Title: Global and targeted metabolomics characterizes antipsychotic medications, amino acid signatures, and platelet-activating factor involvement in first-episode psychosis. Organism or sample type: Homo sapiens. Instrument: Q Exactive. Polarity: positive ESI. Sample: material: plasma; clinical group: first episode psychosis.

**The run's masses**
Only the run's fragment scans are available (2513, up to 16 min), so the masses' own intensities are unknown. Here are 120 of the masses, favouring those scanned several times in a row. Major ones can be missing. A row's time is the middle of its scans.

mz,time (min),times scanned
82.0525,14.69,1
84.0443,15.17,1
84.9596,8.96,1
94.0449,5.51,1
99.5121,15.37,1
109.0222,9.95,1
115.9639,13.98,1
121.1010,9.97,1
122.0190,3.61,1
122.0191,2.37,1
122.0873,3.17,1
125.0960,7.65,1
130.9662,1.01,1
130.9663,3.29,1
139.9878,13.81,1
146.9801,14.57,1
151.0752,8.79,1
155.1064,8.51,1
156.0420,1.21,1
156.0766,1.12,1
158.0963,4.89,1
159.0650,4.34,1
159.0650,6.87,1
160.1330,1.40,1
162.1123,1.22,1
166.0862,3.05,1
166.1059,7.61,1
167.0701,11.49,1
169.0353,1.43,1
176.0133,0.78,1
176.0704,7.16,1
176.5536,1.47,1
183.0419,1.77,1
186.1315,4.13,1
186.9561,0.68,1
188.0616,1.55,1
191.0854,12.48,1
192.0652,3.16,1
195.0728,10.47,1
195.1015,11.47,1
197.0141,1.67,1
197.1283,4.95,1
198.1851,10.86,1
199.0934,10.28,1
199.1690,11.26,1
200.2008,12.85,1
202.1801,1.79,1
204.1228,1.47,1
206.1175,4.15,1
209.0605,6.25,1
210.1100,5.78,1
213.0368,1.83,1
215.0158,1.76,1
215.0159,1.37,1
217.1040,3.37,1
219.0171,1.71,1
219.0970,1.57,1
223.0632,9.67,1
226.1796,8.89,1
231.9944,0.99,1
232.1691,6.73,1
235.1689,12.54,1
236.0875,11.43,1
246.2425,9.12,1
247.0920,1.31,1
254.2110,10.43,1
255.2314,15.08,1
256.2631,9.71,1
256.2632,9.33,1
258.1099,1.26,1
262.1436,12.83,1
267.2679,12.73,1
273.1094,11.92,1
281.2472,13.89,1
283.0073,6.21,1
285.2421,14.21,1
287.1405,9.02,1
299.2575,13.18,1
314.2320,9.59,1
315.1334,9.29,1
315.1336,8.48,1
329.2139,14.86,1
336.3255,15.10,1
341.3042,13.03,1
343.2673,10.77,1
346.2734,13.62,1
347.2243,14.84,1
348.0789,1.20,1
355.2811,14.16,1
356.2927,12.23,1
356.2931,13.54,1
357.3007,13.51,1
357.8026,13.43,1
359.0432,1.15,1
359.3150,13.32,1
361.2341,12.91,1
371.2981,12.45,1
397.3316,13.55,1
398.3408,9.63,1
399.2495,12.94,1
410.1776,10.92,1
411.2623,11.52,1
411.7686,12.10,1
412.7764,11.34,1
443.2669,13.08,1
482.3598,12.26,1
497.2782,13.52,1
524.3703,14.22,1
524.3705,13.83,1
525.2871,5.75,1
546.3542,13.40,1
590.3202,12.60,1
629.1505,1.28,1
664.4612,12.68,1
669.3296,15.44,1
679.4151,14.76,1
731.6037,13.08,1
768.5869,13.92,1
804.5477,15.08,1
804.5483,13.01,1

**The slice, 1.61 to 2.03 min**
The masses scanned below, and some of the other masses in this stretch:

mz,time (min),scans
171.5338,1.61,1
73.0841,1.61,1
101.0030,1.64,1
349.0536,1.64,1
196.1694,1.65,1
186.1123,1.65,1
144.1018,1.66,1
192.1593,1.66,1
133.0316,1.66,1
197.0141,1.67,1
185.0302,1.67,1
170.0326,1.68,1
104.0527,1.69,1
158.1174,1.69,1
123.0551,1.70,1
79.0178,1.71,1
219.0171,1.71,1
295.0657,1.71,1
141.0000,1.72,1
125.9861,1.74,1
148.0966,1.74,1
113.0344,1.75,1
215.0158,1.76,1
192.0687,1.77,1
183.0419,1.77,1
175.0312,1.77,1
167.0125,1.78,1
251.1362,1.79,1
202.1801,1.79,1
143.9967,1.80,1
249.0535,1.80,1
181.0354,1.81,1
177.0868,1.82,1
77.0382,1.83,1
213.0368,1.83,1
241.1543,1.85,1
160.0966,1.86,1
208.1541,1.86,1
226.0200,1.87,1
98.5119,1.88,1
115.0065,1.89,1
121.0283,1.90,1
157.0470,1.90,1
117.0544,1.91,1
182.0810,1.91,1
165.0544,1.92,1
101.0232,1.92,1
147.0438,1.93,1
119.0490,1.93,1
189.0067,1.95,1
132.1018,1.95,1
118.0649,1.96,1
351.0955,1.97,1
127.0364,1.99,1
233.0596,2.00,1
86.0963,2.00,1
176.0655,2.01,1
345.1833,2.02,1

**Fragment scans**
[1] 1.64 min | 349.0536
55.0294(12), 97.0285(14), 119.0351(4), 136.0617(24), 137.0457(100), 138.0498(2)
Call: Tentatively Inosine-5'-monophosphate, O=c1nc[nH]c2c1ncn2C1OC(COP(=O)(O)O)C(O)C1O (C10H13N4O8P, [M+H]+). (p = 0.67). Class: Purine nucleotides.
Possible structures for C10H13N4O8P [M+H]+ (probability):
- Inosine-5'-monophosphate, O=c1nc[nH]c2c1ncn2C1OC(COP(=O)(O)O)C(O)C1O 67%
- something else 33%
Peak formulas, by exact mass:
- m/z 137.0457 C5H5N4O+
- m/z 119.0351 C5H3N4+
- m/z 97.0285 C5H5O2+
- m/z 55.0294 C2H3N2+

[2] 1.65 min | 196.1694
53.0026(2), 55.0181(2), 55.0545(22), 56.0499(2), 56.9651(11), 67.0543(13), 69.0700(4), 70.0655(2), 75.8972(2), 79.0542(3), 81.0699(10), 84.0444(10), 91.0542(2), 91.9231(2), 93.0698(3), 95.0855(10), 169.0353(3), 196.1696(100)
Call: Likely formula C12H21NO ([M+H]+, ion C12H22NO+). (p = 0.82).
Peak formulas, by exact mass:
- m/z 196.1696 C12H22NO+ (precursor)
- m/z 95.0855 C7H11+
- m/z 93.0698 C7H9+
- m/z 91.0542 C7H7+
- m/z 84.0444 C4H6NO+
- m/z 81.0699 C6H9+
- m/z 79.0542 C6H7+
- m/z 70.0655 C4H8N+
- m/z 69.0700 C5H9+
- m/z 67.0543 C5H7+
- m/z 56.0499 C3H6N+
- m/z 55.0545 C4H7+
- m/z 55.0181 C3H3O+
- m/z 53.0026 C3HO+

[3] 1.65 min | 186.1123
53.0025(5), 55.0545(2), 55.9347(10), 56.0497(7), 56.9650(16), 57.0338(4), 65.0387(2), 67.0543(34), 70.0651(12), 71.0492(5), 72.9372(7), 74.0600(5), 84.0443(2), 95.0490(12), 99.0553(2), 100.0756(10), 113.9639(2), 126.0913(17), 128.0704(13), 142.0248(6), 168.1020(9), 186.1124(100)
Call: Likely formula C9H15NO3 ([M+H]+, ion C9H16NO3+). A better scan would help confirm this. (p = 0.74).
Peak formulas, by exact mass:
- m/z 186.1124 C9H16NO3+ (precursor)
- m/z 168.1020 C9H14NO2+
- m/z 128.0704 C6H10NO2+
- m/z 126.0913 C7H12NO+
- m/z 100.0756 C5H10NO+
- m/z 95.0490 C6H7O+
- m/z 84.0443 C4H6NO+
- m/z 74.0600 C3H8NO+
- m/z 71.0492 C4H7O+
- m/z 70.0651 C4H8N+
- m/z 67.0543 C5H7+
- m/z 65.0387 C5H5+
- m/z 57.0338 C3H5O+
- m/z 56.0497 C3H6N+
- m/z 55.0545 C4H7+
- m/z 53.0025 C3HO+

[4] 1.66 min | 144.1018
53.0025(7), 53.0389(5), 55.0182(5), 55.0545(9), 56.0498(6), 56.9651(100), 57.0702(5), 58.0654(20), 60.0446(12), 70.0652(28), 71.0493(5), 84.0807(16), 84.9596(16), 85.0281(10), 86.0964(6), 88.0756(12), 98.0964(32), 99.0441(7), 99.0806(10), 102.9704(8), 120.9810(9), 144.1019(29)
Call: Tentative composition C7H14NO2+. (p = 0.54).
Peak formulas, by exact mass:
- m/z 144.1019 C7H14NO2+ (precursor)
- m/z 99.0806 C6H11O+
- m/z 99.0441 C5H7O2+
- m/z 98.0964 C6H12N+
- m/z 88.0756 C4H10NO+
- m/z 86.0964 C5H12N+
- m/z 85.0281 C4H5O2+
- m/z 84.0807 C5H10N+
- m/z 71.0493 C4H7O+
- m/z 70.0652 C4H8N+
- m/z 60.0446 C2H6NO+
- m/z 58.0654 C3H8N+
- m/z 57.0702 C4H9+
- m/z 56.0498 C3H6N+
- m/z 55.0545 C4H7+
- m/z 55.0182 C3H3O+
- m/z 53.0389 C4H5+
- m/z 53.0025 C3HO+

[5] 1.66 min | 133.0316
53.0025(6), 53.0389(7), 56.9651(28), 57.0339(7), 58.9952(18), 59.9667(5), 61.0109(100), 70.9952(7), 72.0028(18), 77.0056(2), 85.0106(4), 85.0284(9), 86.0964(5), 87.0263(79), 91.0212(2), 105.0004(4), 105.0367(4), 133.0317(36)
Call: Likely formula C5H8O2S ([M+H]+, ion C5H9O2S+). A better scan would help confirm this. (p = 0.87).
Possible structures for C5H8O2S [M+H]+ (probability):
- 3-methylsulfanyloxolan-2-one, CSC1CCOC1=O 38%
- something else 62%
Peak formulas, by exact mass:
- m/z 133.0317 C5H9O2S+ (precursor)
- m/z 87.0263 C4H7S+
- m/z 85.0284 C4H5O2+
- m/z 85.0106 C4H5S+
- m/z 70.9952 C3H3S+
- m/z 61.0109 C2H5S+
- m/z 58.9952 C2H3S+
- m/z 57.0339 C3H5O+
- m/z 53.0389 C4H5+
- m/z 53.0025 C3HO+

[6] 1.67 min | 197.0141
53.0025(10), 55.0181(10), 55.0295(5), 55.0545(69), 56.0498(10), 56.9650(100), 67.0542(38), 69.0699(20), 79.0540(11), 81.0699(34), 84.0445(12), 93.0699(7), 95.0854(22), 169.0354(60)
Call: Low-mass fragments fit 55.0295 C2H3N2+.

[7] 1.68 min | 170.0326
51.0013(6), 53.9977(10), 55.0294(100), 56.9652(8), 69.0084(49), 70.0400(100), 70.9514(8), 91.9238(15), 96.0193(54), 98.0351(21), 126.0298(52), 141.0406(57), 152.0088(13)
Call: Low-mass fragments fit 98.0351 C3H4N3O+, 96.0193 C3H2N3O+, 70.0400 C2H4N3+, 69.0084 C2HN2O+, 55.0294 C2H3N2+.

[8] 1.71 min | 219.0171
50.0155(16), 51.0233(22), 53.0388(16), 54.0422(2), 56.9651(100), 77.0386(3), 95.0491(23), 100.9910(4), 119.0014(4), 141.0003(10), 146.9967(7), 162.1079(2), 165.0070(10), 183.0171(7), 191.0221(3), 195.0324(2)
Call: Mass differences fit C6H10O5 to 56.9651. Low-mass fragments fit 53.0388 C4H5+, 51.0233 C4H3+.

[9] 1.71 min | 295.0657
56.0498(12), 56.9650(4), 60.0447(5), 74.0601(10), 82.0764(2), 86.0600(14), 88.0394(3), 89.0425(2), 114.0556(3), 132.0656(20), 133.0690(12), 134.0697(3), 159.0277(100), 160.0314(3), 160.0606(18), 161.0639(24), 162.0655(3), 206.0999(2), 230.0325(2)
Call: Tentative composition C10H8N8NaO2+. (p = 0.52).
Peak formulas, by exact mass:
- m/z 159.0277 C5H4N4NaO+

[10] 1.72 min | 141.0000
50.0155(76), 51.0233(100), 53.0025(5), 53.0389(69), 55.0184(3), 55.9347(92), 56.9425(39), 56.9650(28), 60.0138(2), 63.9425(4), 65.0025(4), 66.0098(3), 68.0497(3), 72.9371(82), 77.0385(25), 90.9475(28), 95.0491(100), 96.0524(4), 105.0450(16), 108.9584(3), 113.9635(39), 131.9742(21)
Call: The ion is C6H5O2S+. Some main peaks are unassigned, so the spectrum may be mixed.

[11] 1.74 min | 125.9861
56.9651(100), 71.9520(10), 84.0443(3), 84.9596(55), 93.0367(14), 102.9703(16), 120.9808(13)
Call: Reads as inorganic or metal-containing ion. (p = 0.80)

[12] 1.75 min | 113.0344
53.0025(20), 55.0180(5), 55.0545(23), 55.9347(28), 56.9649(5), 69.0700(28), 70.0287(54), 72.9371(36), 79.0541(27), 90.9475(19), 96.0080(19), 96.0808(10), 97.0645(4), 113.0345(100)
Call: [M+H]+ of C4H4N2O2, probably Uracil, O=c1cc[nH]c(=O)[nH]1.

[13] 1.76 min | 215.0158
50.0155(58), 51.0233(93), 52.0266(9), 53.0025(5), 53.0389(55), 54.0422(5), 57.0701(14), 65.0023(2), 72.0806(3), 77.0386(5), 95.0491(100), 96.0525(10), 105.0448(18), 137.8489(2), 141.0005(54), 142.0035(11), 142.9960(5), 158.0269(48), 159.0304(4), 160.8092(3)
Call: Tentative composition C6H8NaO7+. Another ion of the same compound would help confirm this. (p = 0.73).
Peak formulas, by exact mass:
- m/z 142.9960 C3H4NaO5+
- m/z 53.0389 C4H5+
- m/z 53.0025 C3HO+
- m/z 51.0233 C4H3+
- m/z 50.0155 C4H2+•

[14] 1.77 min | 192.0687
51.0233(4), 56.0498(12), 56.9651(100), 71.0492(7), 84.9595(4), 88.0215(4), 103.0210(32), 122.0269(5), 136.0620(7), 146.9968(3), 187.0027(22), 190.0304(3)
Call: Likely formula C7H13NO3S ([M+H]+, ion C7H14NO3S+). Some main peaks are unassigned, so the spectrum may be mixed.

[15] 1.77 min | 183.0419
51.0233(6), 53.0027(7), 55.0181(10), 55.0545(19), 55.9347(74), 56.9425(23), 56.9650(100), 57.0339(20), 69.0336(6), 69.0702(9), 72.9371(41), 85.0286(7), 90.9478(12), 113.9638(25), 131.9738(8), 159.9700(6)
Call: Likely iron adduct ion: FeC3H15N2O3+. (p = 0.77)

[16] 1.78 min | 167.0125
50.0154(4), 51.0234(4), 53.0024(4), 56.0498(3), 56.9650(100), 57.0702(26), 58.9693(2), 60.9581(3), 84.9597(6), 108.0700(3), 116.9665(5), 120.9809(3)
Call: Reads as inorganic or metal-containing ion. (p = 0.80)

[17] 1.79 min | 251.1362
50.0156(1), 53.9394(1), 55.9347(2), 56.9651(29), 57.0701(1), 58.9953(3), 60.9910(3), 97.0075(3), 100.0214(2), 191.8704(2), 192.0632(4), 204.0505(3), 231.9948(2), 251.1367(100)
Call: The ion is C11H20N2NaO3+. Another ion of the same compound would help confirm this.

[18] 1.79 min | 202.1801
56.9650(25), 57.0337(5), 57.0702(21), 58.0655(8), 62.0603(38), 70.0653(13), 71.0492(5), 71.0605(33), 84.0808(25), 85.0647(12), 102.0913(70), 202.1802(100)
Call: Tentatively 4-Hydroxy-1-(2-hydroxyethyl)-2,2,6,6-tetramethylpiperidine, CC1(C)CC(O)CC(C)(C)N1CCO (C11H23NO2, [M+H]+). (p = 0.67).
Possible structures for C11H23NO2 [M+H]+ (probability):
- 4-Hydroxy-1-(2-hydroxyethyl)-2,2,6,6-tetramethylpiperidine, CC1(C)CC(O)CC(C)(C)N1CCO 67%
- 1-(1-hydroxyethyl)-2,2,6,6-tetramethylpiperidin-4-ol, CC(O)N1C(C)(C)CC(O)CC1(C)C 11%
- 1-ethoxy-2,2,6,6-tetramethylpiperidin-4-ol, CCON1C(C)(C)CC(O)CC1(C)C 4%
- something else 18%
Peak formulas, by exact mass:
- m/z 202.1802 C11H24NO2+ (precursor)
- m/z 102.0913 C5H12NO+
- m/z 85.0647 C5H9O+
- m/z 84.0808 C5H10N+
- m/z 71.0492 C4H7O+
- m/z 70.0653 C4H8N+
- m/z 62.0603 C2H8NO+
- m/z 58.0655 C3H8N+
- m/z 57.0702 C4H9+
- m/z 57.0337 C3H5O+

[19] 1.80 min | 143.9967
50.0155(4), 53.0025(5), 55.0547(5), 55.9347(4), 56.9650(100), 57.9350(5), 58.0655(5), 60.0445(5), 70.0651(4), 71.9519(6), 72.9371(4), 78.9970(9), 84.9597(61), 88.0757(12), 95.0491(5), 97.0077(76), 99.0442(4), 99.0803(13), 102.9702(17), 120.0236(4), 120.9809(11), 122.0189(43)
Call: Unknown.

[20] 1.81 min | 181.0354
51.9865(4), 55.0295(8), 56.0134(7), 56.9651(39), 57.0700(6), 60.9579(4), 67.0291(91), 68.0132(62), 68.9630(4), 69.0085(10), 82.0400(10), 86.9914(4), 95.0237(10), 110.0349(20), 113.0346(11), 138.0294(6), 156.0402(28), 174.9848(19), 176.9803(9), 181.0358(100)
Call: Likely formula C6H4N4O3 ([M+H]+, ion C6H5N4O3+). (p = 0.85).
Possible structures for C6H4N4O3 [M+H]+ (probability):
- Violapterin, Oc1cnc2c(O)nc(O)nc2n1 24%
- O=c1cnc2[nH]c(=O)[nH]c(=O)c2[nH]1 6%
- 3-methylpurine-2,6,8-trione, Cn1c(=O)[nH]c(=O)c2c1=NC(=O)N=2 3%
- something else 67%
Peak formulas, by exact mass:
- m/z 181.0358 C6H5N4O3+ (precursor)
- m/z 138.0294 C5H4N3O2+
- m/z 113.0346 C4H5N2O2+
- m/z 110.0349 C4H4N3O+
- m/z 95.0237 C4H3N2O+
- m/z 82.0400 C3H4N3+
- m/z 69.0085 C2HN2O+
- m/z 68.0132 C3H2NO+
- m/z 67.0291 C3H3N2+
- m/z 56.0134 C2H2NO+
- m/z 55.0295 C2H3N2+

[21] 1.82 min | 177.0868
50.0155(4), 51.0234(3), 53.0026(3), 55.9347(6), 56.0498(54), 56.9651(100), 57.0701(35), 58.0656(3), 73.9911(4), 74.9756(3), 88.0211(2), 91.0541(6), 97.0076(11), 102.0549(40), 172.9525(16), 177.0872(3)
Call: Tentative composition C6H13N2O4+. (p = 0.72). Class: Carboxylic acids and derivatives.
Peak formulas, by exact mass:
- m/z 177.0872 C6H13N2O4+ (precursor)
- m/z 102.0549 C4H8NO2+
- m/z 57.0701 C4H9+
- m/z 56.0498 C3H6N+

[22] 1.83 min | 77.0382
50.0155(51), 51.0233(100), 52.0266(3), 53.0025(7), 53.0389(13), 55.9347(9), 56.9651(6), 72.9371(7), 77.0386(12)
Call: Tentative composition C6H5+. (p = 0.67).
Peak formulas, by exact mass:
- m/z 77.0386 C6H5+ (precursor)
- m/z 51.0233 C4H3+
- m/z 50.0155 C4H2+•

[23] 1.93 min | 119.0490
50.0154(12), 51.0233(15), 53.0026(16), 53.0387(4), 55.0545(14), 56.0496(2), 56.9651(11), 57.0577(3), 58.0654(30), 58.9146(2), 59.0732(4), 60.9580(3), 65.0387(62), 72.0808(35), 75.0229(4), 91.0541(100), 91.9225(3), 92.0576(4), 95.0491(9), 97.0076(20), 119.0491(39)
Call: The ion is C8H7O+. Possibly formed in the source. (p = 1.00).
Peak formulas, by exact mass:
- m/z 119.0491 C8H7O+ (precursor)
- m/z 91.0541 C7H7+
- m/z 65.0387 C5H5+
- m/z 53.0387 C4H5+
- m/z 53.0026 C3HO+
- m/z 51.0233 C4H3+
- m/z 50.0154 C4H2+•

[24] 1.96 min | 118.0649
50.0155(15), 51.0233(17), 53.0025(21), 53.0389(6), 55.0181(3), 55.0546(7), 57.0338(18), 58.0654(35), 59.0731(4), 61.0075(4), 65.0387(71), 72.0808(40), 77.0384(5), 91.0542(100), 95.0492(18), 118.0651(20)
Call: The ion is C8H8N+. (p = 1.00). Class: Benzene and substituted derivatives.
Peak formulas, by exact mass:
- m/z 118.0651 C8H8N+ (precursor)
- m/z 91.0542 C7H7+
- m/z 77.0384 C6H5+
- m/z 65.0387 C5H5+
- m/z 53.0389 C4H5+
- m/z 51.0233 C4H3+
- m/z 50.0155 C4H2+•

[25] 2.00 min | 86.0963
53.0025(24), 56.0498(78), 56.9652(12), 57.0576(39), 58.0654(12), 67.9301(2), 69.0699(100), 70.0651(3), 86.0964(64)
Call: The ion is C5H12N+. (p = 1.00).
Peak formulas, by exact mass:
- m/z 86.0964 C5H12N+ (precursor)
- m/z 69.0699 C5H9+
- m/z 58.0654 C3H8N+
- m/z 56.0498 C3H6N+

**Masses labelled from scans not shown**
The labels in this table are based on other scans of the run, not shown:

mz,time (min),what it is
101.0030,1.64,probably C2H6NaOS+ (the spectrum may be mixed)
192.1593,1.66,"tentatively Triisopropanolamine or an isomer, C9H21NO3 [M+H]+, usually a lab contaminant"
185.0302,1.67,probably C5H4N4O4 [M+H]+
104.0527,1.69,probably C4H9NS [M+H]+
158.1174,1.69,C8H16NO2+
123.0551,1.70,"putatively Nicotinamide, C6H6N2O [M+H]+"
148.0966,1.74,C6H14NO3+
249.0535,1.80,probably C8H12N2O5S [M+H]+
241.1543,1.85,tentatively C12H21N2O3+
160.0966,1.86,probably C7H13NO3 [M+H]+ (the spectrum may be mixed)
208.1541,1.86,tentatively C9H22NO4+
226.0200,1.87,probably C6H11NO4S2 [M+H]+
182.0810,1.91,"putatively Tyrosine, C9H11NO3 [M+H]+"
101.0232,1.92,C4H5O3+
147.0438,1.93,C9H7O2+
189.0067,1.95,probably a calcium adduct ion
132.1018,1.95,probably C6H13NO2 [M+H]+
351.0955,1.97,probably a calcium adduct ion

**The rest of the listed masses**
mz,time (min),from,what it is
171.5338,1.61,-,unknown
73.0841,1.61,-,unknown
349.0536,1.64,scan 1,"tentatively Inosine-5'-monophosphate, C10H13N4O8P [M+H]+"
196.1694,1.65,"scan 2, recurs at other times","probably C12H21NO [M+H]+ (perhaps background, or a peak's tail)"
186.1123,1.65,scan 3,probably C9H15NO3 [M+H]+
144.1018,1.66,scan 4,tentatively C7H14NO2+
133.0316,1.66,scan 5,probably C5H8O2S [M+H]+
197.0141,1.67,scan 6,unknown
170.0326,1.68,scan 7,unknown
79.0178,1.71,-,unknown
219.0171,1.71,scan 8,unknown
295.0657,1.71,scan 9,tentatively C10H8N8NaO2+
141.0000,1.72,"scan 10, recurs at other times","probably C6H5O2S+ (the spectrum may be mixed) (perhaps background, or a peak's tail)"
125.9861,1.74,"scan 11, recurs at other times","probably an inorganic or metal-containing ion (perhaps background, or a peak's tail)"
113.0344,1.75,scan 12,"likely Uracil, C4H4N2O2 [M+H]+"
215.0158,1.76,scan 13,tentatively C6H8NaO7+
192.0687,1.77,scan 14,probably C7H13NO3S [M+H]+ (the spectrum may be mixed)
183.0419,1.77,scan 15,probably an iron adduct ion
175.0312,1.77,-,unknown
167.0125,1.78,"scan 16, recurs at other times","probably an inorganic or metal-containing ion (perhaps background, or a peak's tail)"
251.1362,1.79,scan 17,probably C11H20N2NaO3+
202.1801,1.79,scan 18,"tentatively 4-Hydroxy-1-(2-hydroxyethyl)-2,2,6,6-tetramethylpiperidine, C11H23NO2 [M+H]+, usually a lab contaminant"
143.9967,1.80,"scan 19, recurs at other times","unknown (perhaps background, or a peak's tail)"
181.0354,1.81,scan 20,probably C6H4N4O3 [M+H]+
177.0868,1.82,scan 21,tentatively C6H13N2O4+
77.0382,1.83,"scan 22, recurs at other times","tentatively C6H5+ (perhaps background, or a peak's tail)"
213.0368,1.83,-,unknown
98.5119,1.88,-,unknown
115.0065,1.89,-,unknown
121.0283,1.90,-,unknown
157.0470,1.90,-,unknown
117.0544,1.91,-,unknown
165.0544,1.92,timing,probably [M+H-NH3]+ of the molecule that gives 182.0810 (putatively Tyrosine)
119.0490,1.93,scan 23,C8H7O+
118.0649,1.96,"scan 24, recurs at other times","C8H8N+ (perhaps background, or a peak's tail)"
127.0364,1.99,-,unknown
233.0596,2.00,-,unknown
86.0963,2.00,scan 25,C5H12N+
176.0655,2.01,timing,probably [M+2Na-H]+ of the molecule that gives 132.1018 (C6H13NO2)
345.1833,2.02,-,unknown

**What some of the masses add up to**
- At 1.91 min, 2 masses probably come from one molecule, putatively Tyrosine (C9H11NO3): 182.0810 [M+H]+ and 165.0544 [M+H-NH3]+.
- At 1.95 min, 2 masses probably come from one molecule, C6H13NO2: 132.1018 [M+H]+ and 176.0655 [M+2Na-H]+.